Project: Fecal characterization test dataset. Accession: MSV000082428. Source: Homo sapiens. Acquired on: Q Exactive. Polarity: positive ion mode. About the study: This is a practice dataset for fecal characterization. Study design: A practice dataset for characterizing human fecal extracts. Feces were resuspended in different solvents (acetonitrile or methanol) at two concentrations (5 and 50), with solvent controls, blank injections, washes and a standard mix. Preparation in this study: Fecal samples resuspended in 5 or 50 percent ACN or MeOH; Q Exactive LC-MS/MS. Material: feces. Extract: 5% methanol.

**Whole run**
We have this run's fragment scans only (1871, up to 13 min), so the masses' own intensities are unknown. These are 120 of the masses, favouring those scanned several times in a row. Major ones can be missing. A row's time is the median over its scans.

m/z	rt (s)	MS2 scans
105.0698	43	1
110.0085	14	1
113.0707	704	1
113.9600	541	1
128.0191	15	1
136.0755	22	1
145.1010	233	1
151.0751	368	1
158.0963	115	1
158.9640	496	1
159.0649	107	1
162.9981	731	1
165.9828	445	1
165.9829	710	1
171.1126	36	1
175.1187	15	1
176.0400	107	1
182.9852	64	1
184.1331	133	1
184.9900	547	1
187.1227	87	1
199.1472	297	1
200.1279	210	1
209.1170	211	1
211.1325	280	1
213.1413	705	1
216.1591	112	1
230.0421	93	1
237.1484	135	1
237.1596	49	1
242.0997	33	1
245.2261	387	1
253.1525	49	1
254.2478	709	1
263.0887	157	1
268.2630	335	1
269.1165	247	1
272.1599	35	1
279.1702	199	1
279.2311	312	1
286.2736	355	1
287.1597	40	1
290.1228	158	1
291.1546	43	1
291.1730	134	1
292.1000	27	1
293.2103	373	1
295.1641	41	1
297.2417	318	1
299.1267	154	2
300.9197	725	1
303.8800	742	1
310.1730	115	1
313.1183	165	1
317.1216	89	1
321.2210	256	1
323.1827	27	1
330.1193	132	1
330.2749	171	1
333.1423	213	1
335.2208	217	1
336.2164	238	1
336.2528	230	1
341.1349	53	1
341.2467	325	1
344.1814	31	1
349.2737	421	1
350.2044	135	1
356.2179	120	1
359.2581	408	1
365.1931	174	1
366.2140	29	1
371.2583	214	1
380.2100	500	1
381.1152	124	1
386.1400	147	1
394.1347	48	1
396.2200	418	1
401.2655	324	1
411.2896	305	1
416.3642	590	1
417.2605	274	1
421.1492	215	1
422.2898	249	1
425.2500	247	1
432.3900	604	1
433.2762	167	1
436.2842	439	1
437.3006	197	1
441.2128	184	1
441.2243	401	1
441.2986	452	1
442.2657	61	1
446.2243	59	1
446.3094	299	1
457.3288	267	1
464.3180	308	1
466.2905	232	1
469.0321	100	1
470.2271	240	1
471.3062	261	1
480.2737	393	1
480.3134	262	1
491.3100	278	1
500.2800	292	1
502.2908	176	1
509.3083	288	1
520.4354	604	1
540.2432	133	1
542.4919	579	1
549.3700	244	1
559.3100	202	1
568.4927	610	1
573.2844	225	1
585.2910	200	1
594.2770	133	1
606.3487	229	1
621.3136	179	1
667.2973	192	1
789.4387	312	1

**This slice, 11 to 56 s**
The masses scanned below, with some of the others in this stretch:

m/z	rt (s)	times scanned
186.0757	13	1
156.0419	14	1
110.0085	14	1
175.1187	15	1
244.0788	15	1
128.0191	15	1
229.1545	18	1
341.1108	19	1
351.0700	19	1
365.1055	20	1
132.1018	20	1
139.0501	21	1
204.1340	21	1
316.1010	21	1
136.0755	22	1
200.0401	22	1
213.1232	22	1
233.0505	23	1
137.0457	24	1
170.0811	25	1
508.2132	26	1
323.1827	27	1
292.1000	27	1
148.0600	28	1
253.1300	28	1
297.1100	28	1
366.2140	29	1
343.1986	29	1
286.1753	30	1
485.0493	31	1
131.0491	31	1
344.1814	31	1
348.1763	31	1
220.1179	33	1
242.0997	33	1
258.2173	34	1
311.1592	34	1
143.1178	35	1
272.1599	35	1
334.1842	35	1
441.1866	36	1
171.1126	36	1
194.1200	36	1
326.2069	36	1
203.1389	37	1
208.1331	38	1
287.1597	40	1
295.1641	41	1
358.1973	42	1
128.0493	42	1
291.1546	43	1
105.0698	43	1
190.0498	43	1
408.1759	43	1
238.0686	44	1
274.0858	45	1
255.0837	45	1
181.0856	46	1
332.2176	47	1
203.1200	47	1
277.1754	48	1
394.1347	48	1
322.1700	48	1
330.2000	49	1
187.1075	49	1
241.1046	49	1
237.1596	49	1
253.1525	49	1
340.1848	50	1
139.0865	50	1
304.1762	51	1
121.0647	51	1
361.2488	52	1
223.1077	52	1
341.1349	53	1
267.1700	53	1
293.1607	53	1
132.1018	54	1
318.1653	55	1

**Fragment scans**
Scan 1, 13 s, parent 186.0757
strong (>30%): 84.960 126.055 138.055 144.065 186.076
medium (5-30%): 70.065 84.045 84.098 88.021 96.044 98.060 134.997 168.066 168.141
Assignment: Tentatively N-acetylglucosamine, CC(=O)NC1C(O)OC(CO)C(O)C1O (C8H15NO6, [M+H-2H2O]+).
Structure candidates, most likely first: N-acetylglucosamine, CC(=O)NC1C(O)OC(CO)C(O)C1O as [M+H-2H2O]+ 69%; CC(=O)NC1C2OCC(O2)C(O)C1O as [M+H-H2O]+ 8%; N-Acetyl-D-Mannosamine, CC(=O)NC(C=O)C(O)C(O)C(O)CO as [M+H-2H2O]+ 7%; other 16%
Annotated peaks: 186.076: C8H12NO4+ (precursor); 168.066: C8H10NO3+; 144.065: C6H10NO3+; 138.055: C7H8NO2+; 126.055: C6H8NO2+; 98.060: C5H8NO+; 96.044: C5H6NO+; 84.045: C4H6NO+; 70.065: C4H8N+

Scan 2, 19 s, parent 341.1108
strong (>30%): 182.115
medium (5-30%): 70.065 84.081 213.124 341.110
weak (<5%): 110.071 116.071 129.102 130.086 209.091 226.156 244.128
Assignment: Low-mass fragments fit 84.081 C5H10N+, 70.065 C4H8N+.

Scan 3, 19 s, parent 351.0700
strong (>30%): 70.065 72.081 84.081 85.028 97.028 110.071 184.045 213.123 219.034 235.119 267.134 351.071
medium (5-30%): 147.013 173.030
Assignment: Low-mass fragments fit 110.071 C5H8N3+, 97.028 C5H5O2+, 85.028 C4H5O2+, 84.081 C5H10N+, 72.081 C4H10N+, 70.065 C4H8N+. Possible markers: 110.071 (histidine immonium), 84.081 (lysine or pipecolate immonium), 70.065 (proline immonium).

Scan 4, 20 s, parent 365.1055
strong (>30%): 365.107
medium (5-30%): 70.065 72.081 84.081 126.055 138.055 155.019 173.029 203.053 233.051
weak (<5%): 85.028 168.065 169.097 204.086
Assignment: Mass differences fit C6H10O5 to 203.053. Low-mass fragments fit 169.097 C8H13N2O2+, 168.065 C8H10NO3+, 138.055 C7H8NO2+, 126.055 C6H8NO2+, 85.028 C4H5O2+, 84.081 C5H10N+, 72.081 C4H10N+, 70.065 C4H8N+. Possible markers: 84.081 (lysine or pipecolate immonium), 70.065 (proline immonium).

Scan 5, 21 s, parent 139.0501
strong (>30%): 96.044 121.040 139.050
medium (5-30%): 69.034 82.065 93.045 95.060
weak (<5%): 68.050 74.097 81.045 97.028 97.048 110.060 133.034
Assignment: Tentatively Urocanic acid, O=C(O)C=Cc1cnc[nH]1 (C6H6N2O2, [M+H]+).
Structure candidates for C6H6N2O2 [M+H]+, most likely first: Urocanic acid, O=C(O)C=Cc1cnc[nH]1 67%; other 33%
Annotated peaks: 139.050: C6H7N2O2+ (precursor); 121.040: C6H5N2O+; 96.044: C5H6NO+; 95.060: C5H7N2+; 93.045: C5H5N2+; 69.034: C4H5O+

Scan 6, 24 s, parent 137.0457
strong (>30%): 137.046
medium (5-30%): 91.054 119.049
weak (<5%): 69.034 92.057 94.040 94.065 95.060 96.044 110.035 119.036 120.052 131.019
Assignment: The ion is C5H5N4O+.

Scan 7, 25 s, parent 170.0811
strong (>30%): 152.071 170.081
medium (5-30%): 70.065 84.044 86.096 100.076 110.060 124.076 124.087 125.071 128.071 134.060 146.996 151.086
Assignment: Likely formula C8H11NO3 ([M+H]+, ion C8H12NO3+). A better scan would help confirm this.
Structure candidates for C8H11NO3 [M+H]+, most likely first: pyridoxine, Cc1ncc(CO)c(CO)c1O 10%; 1-[3,4-bis(hydroxymethyl)-1H-pyrrol-2-yl]ethanone, CC(=O)c1[nH]cc(CO)c1CO 3%; other 87%
Annotated peaks: 170.081: C8H12NO3+ (precursor); 152.071: C8H10NO2+; 134.060: C8H8NO+; 128.071: C6H10NO2+; 124.076: C7H10NO+; 110.060: C6H8NO+; 100.076: C5H10NO+; 86.096: C5H12N+; 84.044: C4H6NO+; 70.065: C4H8N+

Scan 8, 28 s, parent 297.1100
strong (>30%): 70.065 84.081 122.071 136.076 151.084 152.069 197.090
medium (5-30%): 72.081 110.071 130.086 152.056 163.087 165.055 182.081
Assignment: Low-mass fragments fit 136.076 C8H10NO+, 130.086 C6H12NO2+, 122.071 C6H8N3+, 110.071 C5H8N3+, 84.081 C5H10N+, 72.081 C4H10N+, 70.065 C4H8N+. Possible markers: 136.076 (tyrosine immonium), 110.071 (histidine immonium), 84.081 (lysine or pipecolate immonium).

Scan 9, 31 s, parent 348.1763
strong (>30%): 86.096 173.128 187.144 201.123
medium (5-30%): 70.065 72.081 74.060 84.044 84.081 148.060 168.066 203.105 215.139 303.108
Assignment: Likely formula C14H25N3O7 ([M+H]+, ion C14H26N3O7+). Class: Polypeptides.
Structure candidates for C14H25N3O7 [M+H]+, most likely first: Leu-Ser-Glu, CC(C)CC(N)C(=O)NC(CO)C(=O)NC(CCC(=O)O)C(=O)O 17%; other 83%
Annotated peaks: 215.139: C10H19N2O3+; 203.105: C11H13N3O+•; 201.123: C9H17N2O3+; 187.144: C9H19N2O2+; 173.128: C8H17N2O2+; 168.066: C8H10NO3+; 148.060: C5H10NO4+; 86.096: C5H12N+; 84.081: C5H10N+; 84.044: C4H6NO+; 74.060: C3H8NO+; 72.081: C4H10N+; 70.065: C4H8N+

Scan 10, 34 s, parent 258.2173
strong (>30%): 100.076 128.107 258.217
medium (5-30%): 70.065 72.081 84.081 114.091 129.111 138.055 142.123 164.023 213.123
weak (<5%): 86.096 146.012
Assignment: Likely formula C13H27N3O2 ([M+H]+, ion C13H28N3O2+).
Structure candidates for C13H27N3O2 [M+H]+, most likely first: CCCC(=O)NCCCCNCCCNC(C)=O (in silico) 12%; CCCC(=O)NCCCNCCCCNC(C)=O (in silico) 7%; other 81%
Annotated peaks: 258.217: C13H28N3O2+ (precursor); 142.123: C8H16NO+; 138.055: C7H8NO2+; 128.107: C7H14NO+; 114.091: C6H12NO+; 100.076: C5H10NO+; 86.096: C5H12N+; 84.081: C5H10N+; 72.081: C4H10N+; 70.065: C4H8N+

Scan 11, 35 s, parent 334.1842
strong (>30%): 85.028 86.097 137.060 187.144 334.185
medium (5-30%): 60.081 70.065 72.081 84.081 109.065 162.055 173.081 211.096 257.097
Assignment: Likely the lipid CAR 8:1;O3 (C15H27NO7, [M+H]+).
Annotated peaks: 334.185: C15H28NO7+ (precursor); 173.081: C8H13O4+; 162.055: C9H8NO2+; 137.060: C8H9O2+; 109.065: C7H9O+; 86.097: C5H12N+; 85.028: C4H5O2+; 84.081: C5H10N+; 72.081: C4H10N+; 70.065: C4H8N+; 60.081: C3H10N+

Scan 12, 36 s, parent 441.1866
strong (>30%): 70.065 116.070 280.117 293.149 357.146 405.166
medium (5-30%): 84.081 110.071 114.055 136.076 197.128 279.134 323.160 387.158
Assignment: Mass differences fit 2 H2O to 405.166, C6H10O5 to 279.134. Tentative formulas, best first: C20H29N2O9+, score 0.70; C21H25N6O5+, score 0.14. If right, neutral C20H28N2O9, [M+H]+. If C20H29N2O9+: assigned ions: 405.166 C20H25N2O7+, 357.146 C19H21N2O5+, 323.160 C16H23N2O5+, 293.149 C15H21N2O4+, 280.117 C14H18NO5+, 279.134 C14H19N2O4+, 197.128 C10H17N2O2+, 136.076 C8H10NO+, 116.070 C5H10NO2+, 114.055 C5H8NO2+, 84.081 C5H10N+, 70.065 C4H8N+.

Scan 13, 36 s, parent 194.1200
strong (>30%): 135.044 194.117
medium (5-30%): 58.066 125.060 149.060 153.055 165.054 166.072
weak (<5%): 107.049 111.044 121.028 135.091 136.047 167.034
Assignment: Low-mass fragments fit 58.066 C3H8N+.

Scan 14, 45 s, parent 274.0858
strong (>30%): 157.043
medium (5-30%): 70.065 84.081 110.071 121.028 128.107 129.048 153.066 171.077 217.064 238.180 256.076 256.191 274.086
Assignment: Mass differences fit H2O to 256.076. Low-mass fragments fit 153.066 C7H9N2O2+, 128.107 C7H14NO+, 110.071 C5H8N3+, 84.081 C5H10N+, 70.065 C4H8N+. Possible markers: 84.081 (lysine or pipecolate immonium). Tentative formulas, best first: C10H16N3O4S+, score 0.40.

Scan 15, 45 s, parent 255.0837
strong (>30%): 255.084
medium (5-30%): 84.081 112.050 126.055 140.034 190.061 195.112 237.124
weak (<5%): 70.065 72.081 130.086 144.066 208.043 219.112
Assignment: Low-mass fragments fit 144.066 C6H10NO3+, 126.055 C6H8NO2+, 112.050 C4H6N3O+, 84.081 C5H10N+, 72.081 C4H10N+, 70.065 C4H8N+. Possible markers: 84.081 (lysine or pipecolate immonium), 70.065 (proline immonium).

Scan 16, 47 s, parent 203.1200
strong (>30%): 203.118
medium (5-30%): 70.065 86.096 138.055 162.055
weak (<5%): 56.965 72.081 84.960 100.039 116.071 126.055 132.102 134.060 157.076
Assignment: Best ion formula, uncertain: C12H15N2O+.

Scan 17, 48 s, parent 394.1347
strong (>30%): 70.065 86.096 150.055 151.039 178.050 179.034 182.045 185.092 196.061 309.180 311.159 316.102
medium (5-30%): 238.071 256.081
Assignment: Best ion formula, uncertain: C15H24NO11+. This spectrum alone may not be enough to confirm it.
Structure candidates for C15H23NO11 [M+H]+, most likely first: CC(=O)NC1C(O)CC(O)(C(=O)O)OC1C(OC(C)=O)C(O)COC(C)=O 9%; CC(=O)NC1C(O)CC(O)(C(=O)O)OC1C(O)C(COC(C)=O)OC(C)=O 3%; other 88%
Annotated peaks: 316.102: C13H18NO8+; 256.081: C11H14NO6+; 196.061: C9H10NO4+; 182.045: C8H8NO4+; 179.034: C9H7O4+; 178.050: C9H8NO3+; 151.039: C8H7O3+; 150.055: C8H8NO2+; 86.096: C5H12N+; 70.065: C4H8N+

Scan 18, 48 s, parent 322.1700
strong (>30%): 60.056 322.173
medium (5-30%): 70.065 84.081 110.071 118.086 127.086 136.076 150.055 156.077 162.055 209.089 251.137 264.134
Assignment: Low-mass fragments fit 156.077 C6H10N3O2+, 136.076 C8H10NO+, 127.086 C6H11N2O+, 118.086 C5H12NO2+, 110.071 C5H8N3+, 84.081 C5H10N+, 70.065 C4H8N+. Possible markers: 136.076 (tyrosine immonium), 110.071 (histidine immonium), 84.081 (lysine or pipecolate immonium).

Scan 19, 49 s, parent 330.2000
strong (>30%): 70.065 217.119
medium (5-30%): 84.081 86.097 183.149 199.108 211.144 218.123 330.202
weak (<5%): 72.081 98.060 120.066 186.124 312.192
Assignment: Tentatively Ile-Pro-Thr, CCC(C)C(N)C(=O)N1CCCC1C(=O)NC(C(=O)O)C(C)O or a related isomer (C15H27N3O5, [M+H]+).
Annotated peaks: 330.202: C15H28N3O5+ (precursor); 217.119: C9H17N2O4+; 211.144: C11H19N2O2+; 199.108: C9H15N2O3+; 183.149: C10H19N2O+; 86.097: C5H12N+; 84.081: C5H10N+; 70.065: C4H8N+

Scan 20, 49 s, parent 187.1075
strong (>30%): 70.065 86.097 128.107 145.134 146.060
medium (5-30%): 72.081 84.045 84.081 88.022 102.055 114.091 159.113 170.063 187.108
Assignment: Best ion formula, uncertain: C8H15N2O3+.
Annotated peaks: 187.108: C8H15N2O3+ (precursor); 159.113: C7H15N2O2+; 128.107: C7H14NO+; 114.091: C6H12NO+; 102.055: C4H8NO2+; 86.097: C5H12N+; 84.081: C5H10N+; 84.045: C4H6NO+; 72.081: C4H10N+; 70.065: C4H8N+

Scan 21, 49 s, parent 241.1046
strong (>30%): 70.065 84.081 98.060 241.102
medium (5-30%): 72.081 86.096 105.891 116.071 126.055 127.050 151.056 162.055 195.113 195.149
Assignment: Low-mass fragments fit 116.071 C5H10NO2+, 98.060 C5H8NO+, 86.096 C5H12N+, 84.081 C5H10N+, 72.081 C4H10N+, 70.065 C4H8N+. Possible markers: 86.096 (leucine or isoleucine immonium), 84.081 (lysine or pipecolate immonium), 70.065 (proline immonium).

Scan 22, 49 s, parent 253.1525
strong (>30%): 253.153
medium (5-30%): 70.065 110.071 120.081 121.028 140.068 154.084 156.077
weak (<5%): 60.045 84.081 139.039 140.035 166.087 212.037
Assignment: Best ion formula, uncertain: C11H22N2NaO3+.
Annotated peaks: 253.153: C11H22N2NaO3+ (precursor); 166.087: C9H12NO2+; 154.084: C6H13NNaO2+; 140.068: C5H11NNaO2+; 139.039: C7H7O3+; 121.028: C7H5O2+; 120.081: C8H10N+; 84.081: C5H10N+; 70.065: C4H8N+; 60.045: C2H6NO+

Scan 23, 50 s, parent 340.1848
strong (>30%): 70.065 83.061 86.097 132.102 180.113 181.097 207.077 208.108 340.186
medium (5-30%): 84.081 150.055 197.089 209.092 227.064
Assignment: Low-mass fragments fit 132.102 C6H14NO2+, 86.097 C5H12N+, 84.081 C5H10N+, 83.061 C4H7N2+, 70.065 C4H8N+. Possible markers: 86.097 (leucine or isoleucine immonium), 84.081 (lysine or pipecolate immonium), 70.065 (proline immonium).

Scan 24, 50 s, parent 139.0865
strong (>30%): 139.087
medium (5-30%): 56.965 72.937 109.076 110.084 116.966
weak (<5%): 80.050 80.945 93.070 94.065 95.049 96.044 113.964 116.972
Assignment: Best ion formula, uncertain: C7H11N2O+. This spectrum alone may not be enough to confirm it.

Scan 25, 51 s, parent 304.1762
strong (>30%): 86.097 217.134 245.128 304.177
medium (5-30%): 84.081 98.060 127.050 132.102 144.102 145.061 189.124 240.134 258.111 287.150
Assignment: Tentatively N=C(N)NCCCC1NC(=O)C(Cc2ccccc2)NC1=O or a related isomer (C15H21N5O2, [M+H]+). Class: Carboxylic acids and derivatives.
Annotated peaks: 304.177: C15H22N5O2+ (precursor); 287.150: C15H19N4O2+; 258.111: C13H14N4O2+•; 245.128: C14H17N2O2+; 217.134: C13H17N2O+; 144.102: C7H14NO2+; 132.102: C6H14NO2+; 127.050: C5H7N2O2+; 98.060: C5H8NO+; 86.097: C5H12N+; 84.081: C5H10N+

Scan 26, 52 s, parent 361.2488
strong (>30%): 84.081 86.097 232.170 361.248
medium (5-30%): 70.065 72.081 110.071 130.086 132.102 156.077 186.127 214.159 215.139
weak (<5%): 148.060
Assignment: Low-mass fragments fit 148.060 C5H10NO4+, 132.102 C6H14NO2+, 130.086 C6H12NO2+, 110.071 C5H8N3+, 86.097 C5H12N+, 84.081 C5H10N+, 72.081 C4H10N+, 70.065 C4H8N+. Possible markers: 110.071 (histidine immonium), 86.097 (leucine or isoleucine immonium), 84.081 (lysine or pipecolate immonium). Tentative formulas, best first: C21H33N2O3+, score 0.18.

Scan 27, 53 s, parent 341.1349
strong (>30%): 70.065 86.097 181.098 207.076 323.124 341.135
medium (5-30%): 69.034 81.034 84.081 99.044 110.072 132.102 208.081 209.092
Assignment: Best ion formula, uncertain: C15H21N2O7+.
Annotated peaks: 341.135: C15H21N2O7+ (precursor); 323.124: C15H19N2O6+; 209.092: C10H13N2O3+; 207.076: C10H11N2O3+; 181.098: C9H13N2O2+; 132.102: C6H14NO2+; 99.044: C5H7O2+; 86.097: C5H12N+; 84.081: C5H10N+; 81.034: C5H5O+; 70.065: C4H8N+; 69.034: C4H5O+

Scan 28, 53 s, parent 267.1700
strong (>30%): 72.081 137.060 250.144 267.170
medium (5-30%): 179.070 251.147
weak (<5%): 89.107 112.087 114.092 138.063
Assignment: [M+H]+ of C14H22N2O3, probably COc1cc(CCC(=O)NCCCCN)ccc1O.
Structure candidates for C14H22N2O3 [M+H]+, most likely first: COc1cc(CCC(=O)NCCCCN)ccc1O 77%; other 23%
Annotated peaks: 267.170: C14H23N2O3+ (precursor); 250.144: C14H20NO3+; 179.070: C10H11O3+; 137.060: C8H9O2+; 89.107: C4H13N2+; 72.081: C4H10N+

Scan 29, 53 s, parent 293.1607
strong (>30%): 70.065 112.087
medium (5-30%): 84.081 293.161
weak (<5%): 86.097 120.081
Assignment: Best ion formula, uncertain: C14H21N4O3+.
Annotated peaks: 293.161: C14H21N4O3+ (precursor); 112.087: C5H10N3+; 84.081: C5H10N+; 70.065: C4H8N+

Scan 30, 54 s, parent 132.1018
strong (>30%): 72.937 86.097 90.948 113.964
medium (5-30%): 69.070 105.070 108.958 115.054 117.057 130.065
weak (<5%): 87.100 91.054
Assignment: The ion is C6H14NO2+.

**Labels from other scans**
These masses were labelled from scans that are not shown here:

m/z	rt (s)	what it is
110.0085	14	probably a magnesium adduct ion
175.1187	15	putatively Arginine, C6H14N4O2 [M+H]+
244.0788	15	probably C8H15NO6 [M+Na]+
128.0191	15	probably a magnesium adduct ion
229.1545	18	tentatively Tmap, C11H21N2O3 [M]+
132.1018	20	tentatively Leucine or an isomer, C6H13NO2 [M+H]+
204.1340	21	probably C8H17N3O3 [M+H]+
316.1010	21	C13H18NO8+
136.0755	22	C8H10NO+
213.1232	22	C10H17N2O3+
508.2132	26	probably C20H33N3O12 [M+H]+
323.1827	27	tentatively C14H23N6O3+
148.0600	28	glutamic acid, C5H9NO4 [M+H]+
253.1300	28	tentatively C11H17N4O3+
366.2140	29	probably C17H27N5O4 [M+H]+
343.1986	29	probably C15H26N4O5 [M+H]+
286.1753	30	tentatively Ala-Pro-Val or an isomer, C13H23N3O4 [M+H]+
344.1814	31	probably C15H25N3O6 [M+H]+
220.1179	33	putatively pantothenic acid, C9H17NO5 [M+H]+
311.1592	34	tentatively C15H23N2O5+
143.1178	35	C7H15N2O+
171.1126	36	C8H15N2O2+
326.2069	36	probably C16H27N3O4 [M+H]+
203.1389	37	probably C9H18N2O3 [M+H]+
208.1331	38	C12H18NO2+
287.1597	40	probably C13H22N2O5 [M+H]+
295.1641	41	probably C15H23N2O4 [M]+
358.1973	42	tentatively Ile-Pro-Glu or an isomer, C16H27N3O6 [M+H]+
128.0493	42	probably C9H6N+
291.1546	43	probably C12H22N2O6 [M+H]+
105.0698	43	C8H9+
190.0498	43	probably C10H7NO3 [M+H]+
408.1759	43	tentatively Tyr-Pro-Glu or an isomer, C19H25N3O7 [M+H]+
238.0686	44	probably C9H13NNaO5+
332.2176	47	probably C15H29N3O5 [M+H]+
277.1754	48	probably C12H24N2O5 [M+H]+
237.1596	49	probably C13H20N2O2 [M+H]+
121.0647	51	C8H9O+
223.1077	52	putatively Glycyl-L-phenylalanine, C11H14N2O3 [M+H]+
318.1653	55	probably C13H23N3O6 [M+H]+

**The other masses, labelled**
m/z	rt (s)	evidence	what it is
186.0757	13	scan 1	tentatively N-acetylglucosamine, C8H15NO6 [M+H-2H2O]+
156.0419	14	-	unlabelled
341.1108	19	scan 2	unlabelled
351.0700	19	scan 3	unlabelled
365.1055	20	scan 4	unlabelled
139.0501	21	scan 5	tentatively Urocanic acid, C6H6N2O2 [M+H]+
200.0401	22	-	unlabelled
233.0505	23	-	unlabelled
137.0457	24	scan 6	probably C5H5N4O+
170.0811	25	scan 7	probably C8H11NO3 [M+H]+
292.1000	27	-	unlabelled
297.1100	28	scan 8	unlabelled
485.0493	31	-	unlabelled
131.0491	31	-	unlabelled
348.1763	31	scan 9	probably C14H25N3O7 [M+H]+
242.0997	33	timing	probably [M+Na]+ of the molecule that gives 220.1179 (putatively pantothenic acid)
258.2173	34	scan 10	probably C13H27N3O2 [M+H]+
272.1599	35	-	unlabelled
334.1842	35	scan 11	likely CAR 8:1;O3, C15H27NO7 [M+H]+
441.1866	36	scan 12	unlabelled
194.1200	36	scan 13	unlabelled
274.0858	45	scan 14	unlabelled
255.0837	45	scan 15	unlabelled
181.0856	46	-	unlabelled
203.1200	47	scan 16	tentatively C12H15N2O+
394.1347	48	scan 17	tentatively C15H24NO11+
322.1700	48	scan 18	unlabelled
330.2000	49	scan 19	tentatively Ile-Pro-Thr or an isomer, C15H27N3O5 [M+H]+
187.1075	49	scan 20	tentatively C8H15N2O3+
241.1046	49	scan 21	unlabelled
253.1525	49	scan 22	tentatively C11H22N2NaO3+
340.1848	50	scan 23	unlabelled
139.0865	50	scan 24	tentatively C7H11N2O+
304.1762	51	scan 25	tentatively N=C(N)NCCCC1NC(=O)C(Cc2ccccc2)NC1=O or an isomer, C15H21N5O2 [M+H]+
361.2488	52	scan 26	unlabelled
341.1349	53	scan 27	tentatively C15H21N2O7+
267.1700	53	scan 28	likely COc1cc(CCC(=O)NCCCCN)ccc1O, C14H22N2O3 [M+H]+
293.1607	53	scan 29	tentatively C14H21N4O3+
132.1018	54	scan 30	probably C6H14NO2+

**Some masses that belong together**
- At 33 s, 2 masses probably come from one molecule, putatively pantothenic acid (C9H17NO5): 220.1179 [M+H]+ and 242.0997 [M+Na]+.